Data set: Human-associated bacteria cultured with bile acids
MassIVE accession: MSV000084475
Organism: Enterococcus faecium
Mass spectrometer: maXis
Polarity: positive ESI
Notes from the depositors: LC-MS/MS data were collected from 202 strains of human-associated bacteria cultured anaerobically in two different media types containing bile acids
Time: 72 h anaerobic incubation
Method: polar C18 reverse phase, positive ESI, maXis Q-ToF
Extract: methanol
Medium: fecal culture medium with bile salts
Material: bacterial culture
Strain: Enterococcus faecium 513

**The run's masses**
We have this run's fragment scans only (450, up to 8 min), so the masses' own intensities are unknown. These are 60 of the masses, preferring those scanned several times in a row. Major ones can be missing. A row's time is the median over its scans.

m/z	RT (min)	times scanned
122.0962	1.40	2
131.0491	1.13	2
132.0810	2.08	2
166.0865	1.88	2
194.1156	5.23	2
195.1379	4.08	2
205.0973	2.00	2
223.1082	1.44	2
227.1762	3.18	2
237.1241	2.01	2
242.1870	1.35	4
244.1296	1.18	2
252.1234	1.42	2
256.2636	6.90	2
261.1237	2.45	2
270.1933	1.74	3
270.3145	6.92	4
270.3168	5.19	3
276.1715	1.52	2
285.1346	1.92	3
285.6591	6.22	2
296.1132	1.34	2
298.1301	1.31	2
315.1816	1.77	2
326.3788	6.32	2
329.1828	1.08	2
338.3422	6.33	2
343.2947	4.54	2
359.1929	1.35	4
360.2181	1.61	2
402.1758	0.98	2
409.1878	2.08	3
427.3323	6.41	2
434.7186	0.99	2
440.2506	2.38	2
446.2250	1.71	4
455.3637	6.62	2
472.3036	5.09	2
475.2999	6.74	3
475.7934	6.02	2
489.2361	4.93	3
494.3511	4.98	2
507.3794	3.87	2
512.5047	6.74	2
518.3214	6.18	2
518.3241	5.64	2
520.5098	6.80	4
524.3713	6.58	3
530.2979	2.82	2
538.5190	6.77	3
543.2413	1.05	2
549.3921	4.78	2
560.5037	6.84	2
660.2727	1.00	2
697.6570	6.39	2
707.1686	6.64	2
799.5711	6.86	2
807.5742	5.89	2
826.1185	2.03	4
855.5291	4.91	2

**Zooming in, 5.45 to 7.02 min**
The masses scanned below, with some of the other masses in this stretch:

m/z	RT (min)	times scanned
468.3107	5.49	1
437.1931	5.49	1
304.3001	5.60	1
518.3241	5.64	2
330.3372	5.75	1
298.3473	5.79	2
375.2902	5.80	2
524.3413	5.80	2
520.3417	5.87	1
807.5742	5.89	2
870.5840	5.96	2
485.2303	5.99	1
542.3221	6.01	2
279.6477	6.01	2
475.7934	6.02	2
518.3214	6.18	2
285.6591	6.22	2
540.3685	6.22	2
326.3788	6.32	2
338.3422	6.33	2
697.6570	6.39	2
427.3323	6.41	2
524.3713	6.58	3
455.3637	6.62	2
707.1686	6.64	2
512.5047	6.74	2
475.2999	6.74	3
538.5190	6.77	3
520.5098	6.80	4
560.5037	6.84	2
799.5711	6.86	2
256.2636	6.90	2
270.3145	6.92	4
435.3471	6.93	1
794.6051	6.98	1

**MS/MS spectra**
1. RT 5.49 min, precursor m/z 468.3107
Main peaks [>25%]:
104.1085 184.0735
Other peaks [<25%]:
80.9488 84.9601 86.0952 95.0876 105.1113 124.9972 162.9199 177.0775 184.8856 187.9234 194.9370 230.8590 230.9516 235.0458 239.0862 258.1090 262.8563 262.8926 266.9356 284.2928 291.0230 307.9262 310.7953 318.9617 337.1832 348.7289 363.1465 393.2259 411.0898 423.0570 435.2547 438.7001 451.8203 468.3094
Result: The ion is C22H47NO7P+. (p = 0.97). Class: Glycerophospholipids. A better scan would help confirm this.
Peak assignments: 468.3094 C22H47NO7P+ (precursor) | 258.1090 C8H21NO6P+ | 184.0735 C5H15NO4P+

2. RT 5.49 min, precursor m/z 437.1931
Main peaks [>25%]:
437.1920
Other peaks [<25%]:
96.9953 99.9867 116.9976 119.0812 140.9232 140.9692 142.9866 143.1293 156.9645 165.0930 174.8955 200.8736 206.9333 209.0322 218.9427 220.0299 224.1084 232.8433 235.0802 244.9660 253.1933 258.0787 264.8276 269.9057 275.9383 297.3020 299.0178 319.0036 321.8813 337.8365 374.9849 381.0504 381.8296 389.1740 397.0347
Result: Tentative composition C24H30NaO6+. A better scan would help confirm this.

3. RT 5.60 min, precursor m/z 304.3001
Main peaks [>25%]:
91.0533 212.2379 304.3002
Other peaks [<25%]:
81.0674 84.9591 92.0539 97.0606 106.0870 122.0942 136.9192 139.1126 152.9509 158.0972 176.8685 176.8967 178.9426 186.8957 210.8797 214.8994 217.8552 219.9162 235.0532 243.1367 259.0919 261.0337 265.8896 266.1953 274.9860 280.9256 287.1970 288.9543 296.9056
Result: [M]+ of C21H38N; probably Benzododecinium, CCCCCCCCCCCC[N+](C)(C)Cc1ccccc1 or a near isomer. (p = 0.87). Class: Benzene and substituted derivatives. A better scan would help confirm this.
Peak assignments: 304.3002 C21H38N+ (precursor) | 212.2379 C14H30N+ loss of C7H8 | 91.0533 C7H7+

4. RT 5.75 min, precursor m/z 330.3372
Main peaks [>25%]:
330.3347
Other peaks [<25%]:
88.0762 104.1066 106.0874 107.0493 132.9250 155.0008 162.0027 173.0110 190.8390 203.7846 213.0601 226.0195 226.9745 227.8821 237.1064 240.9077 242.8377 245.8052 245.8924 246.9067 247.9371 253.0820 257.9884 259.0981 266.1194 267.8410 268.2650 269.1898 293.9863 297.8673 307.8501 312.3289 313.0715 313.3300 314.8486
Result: Tentative composition C20H44NO2+.

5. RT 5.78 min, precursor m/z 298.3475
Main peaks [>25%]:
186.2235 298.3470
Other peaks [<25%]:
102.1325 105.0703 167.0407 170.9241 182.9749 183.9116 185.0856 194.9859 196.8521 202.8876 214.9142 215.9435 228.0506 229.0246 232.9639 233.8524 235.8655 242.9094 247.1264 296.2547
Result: The ion is C20H44N+. A better scan would help confirm this.

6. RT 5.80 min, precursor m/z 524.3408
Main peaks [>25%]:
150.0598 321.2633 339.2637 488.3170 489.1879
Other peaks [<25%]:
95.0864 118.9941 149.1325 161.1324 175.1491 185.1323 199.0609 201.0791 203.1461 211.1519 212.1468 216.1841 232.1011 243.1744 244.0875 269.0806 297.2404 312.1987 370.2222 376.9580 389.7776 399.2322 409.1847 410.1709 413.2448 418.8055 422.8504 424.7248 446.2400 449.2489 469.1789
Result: Ion C29H50NO5S+, likely [M+H]+ of C29H49NO5S; structure open.

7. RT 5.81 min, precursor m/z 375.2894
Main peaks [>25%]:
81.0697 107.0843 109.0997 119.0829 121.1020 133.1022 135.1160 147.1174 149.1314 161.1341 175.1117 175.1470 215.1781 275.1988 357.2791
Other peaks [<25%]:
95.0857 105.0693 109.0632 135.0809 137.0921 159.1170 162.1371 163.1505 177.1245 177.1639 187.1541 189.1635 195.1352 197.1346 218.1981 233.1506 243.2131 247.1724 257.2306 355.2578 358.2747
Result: The ion is C24H39O3+.

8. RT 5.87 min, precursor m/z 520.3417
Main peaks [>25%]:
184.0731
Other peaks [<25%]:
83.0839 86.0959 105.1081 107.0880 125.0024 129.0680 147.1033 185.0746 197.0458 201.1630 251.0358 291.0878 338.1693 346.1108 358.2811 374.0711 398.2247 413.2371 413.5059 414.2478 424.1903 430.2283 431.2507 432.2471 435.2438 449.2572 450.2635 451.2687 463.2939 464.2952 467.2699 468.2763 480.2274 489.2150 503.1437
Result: Ion C26H51NO7P+, likely [M+H]+ of C26H50NO7P; structure open. (p = 0.92). Class: Glycerophospholipids.
Peak assignments: 184.0731 C5H15NO4P+ | 86.0959 C5H12N+

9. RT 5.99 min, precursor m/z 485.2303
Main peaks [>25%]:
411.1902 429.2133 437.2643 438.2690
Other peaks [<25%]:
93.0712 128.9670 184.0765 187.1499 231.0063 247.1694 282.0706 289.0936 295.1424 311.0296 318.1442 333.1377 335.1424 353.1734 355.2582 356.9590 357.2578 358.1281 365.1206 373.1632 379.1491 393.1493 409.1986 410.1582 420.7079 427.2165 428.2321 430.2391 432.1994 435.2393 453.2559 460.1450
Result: Tentative composition C26H35FNaO6+. A better scan would help confirm this. Much of the strong signal is not assigned to this ion.

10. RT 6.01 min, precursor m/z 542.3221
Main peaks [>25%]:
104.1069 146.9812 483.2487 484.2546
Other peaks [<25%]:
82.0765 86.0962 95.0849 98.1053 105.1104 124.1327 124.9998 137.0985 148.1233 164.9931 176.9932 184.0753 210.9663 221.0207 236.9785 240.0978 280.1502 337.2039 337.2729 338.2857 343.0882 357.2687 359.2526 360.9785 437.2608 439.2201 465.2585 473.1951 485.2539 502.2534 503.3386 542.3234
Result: The ion is C26H50NNaO7P+. (p = 0.99). Class: Glycerophospholipids.
Peak assignments: 542.3234 C26H50NNaO7P+ (precursor) | 483.2487 C23H41NaO7P+ loss of C3H9N | 337.2729 C21H37O3+ | 146.9812 C2H5NaO4P+ | 104.1069 C5H14NO+ | 86.0962 C5H12N+

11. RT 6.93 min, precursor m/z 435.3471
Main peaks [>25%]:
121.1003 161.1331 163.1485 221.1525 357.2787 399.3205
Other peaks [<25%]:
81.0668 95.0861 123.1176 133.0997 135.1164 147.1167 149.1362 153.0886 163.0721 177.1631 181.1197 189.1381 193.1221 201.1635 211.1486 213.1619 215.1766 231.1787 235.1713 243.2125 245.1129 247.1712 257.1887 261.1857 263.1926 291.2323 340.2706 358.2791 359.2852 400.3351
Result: The ion is C27H47O4+. (p = 0.99). Class: Steroids and steroid derivatives.
Peak assignments: 357.2787 C24H37O2+ | 291.2323 C19H31O2+ | 261.1857 C17H25O2+ | 221.1525 C14H21O2+ | 211.1486 C16H19+ | 201.1635 C15H21+ | 193.1221 C12H17O2+ | 177.1631 C13H21+ | 163.1485 C12H19+ | 161.1331 C12H17+ | 147.1167 C11H15+ | 135.1164 C10H15+ | 123.1176 C9H15+ | 121.1003 C9H13+ | 95.0861 C7H11+

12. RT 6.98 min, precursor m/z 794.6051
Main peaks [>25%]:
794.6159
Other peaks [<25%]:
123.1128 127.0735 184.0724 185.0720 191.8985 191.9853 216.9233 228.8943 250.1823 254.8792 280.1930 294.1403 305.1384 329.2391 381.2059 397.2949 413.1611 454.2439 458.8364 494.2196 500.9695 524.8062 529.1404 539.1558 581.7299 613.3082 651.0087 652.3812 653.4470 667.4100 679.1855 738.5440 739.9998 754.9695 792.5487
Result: [M+H]+ of PC O-38:5, C46H84NO7P (rule-based lipid annotation). Sum composition; the individual chains are not resolved.
Peak assignments: 738.5440 C42H77NO7P+ loss of C4H8 | 381.2059 C24H29O4+ | 184.0724 C5H15NO4P+

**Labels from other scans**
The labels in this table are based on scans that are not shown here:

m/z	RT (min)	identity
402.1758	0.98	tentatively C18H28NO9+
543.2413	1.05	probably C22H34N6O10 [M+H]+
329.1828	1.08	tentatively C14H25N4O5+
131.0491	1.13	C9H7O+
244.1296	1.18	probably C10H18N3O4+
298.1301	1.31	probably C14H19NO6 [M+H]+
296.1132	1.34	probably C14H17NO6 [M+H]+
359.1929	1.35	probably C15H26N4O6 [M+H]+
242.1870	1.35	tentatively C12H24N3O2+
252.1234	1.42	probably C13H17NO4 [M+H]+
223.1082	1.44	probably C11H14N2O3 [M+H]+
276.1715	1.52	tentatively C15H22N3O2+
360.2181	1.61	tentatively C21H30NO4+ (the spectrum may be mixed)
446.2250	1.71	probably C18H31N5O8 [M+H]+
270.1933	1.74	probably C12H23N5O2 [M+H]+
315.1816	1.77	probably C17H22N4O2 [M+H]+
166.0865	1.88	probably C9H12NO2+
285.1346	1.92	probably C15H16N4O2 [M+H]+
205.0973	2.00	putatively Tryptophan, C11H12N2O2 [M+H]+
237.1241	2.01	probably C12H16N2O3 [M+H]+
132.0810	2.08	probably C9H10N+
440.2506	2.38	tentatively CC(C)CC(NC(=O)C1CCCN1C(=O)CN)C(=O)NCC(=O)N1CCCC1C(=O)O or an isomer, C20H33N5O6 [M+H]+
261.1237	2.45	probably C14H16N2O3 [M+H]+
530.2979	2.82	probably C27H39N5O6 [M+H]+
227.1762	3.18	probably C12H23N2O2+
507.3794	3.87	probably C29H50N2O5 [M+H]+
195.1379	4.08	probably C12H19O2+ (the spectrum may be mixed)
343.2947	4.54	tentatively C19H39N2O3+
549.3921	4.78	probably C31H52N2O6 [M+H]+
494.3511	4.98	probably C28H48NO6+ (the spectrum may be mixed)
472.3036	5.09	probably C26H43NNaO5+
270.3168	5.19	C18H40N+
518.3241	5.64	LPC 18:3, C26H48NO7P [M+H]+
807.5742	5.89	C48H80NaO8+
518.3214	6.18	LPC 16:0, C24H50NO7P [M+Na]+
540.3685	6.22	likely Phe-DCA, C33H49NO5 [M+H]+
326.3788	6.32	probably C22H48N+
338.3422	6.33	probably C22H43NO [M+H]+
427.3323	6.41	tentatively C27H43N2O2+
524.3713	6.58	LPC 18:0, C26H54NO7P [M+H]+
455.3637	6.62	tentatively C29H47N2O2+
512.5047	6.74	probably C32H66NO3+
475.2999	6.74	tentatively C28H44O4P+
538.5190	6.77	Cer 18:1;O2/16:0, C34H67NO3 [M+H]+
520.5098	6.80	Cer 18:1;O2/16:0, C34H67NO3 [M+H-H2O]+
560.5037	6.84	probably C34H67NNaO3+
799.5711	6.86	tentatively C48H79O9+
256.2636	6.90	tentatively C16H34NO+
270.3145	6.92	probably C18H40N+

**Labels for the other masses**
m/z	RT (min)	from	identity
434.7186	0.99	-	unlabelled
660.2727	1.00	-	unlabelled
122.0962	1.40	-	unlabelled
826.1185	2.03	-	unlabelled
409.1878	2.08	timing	probably [2M+H]+ of the molecule that gives 205.0973 (putatively Tryptophan)
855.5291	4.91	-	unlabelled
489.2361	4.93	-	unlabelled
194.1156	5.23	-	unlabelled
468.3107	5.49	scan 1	probably C22H47NO7P+
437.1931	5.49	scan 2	tentatively C24H30NaO6+
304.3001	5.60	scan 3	likely Benzododecinium or an isomer, C21H38N [M]+, usually a lab contaminant
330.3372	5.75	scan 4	tentatively C20H44NO2+
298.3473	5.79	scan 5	probably C20H44N+
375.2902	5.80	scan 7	probably C24H39O3+
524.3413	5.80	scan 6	probably C29H49NO5S [M+H]+
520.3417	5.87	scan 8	probably C26H50NO7P [M+H]+
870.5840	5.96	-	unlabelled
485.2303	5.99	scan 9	tentatively C26H35FNaO6+ (the spectrum may be mixed)
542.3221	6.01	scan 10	C26H50NNaO7P+
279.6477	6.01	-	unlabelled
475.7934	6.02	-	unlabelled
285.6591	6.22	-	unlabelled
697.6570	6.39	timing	probably [2M+Na]+ of the molecule that gives 338.3422 (C22H43NO)
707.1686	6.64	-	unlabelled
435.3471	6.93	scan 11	C27H47O4+
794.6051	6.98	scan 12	PC O-38:5, C46H84NO7P [M+H]+

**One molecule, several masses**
- At 2.00 min, 2 masses probably come from one molecule, putatively Tryptophan (C11H12N2O2): 205.0973 [M+H]+ and 409.1878 [2M+H]+.
- At 6.33 min, 2 masses probably come from one molecule, C22H43NO: 338.3422 [M+H]+ and 697.6570 [2M+Na]+.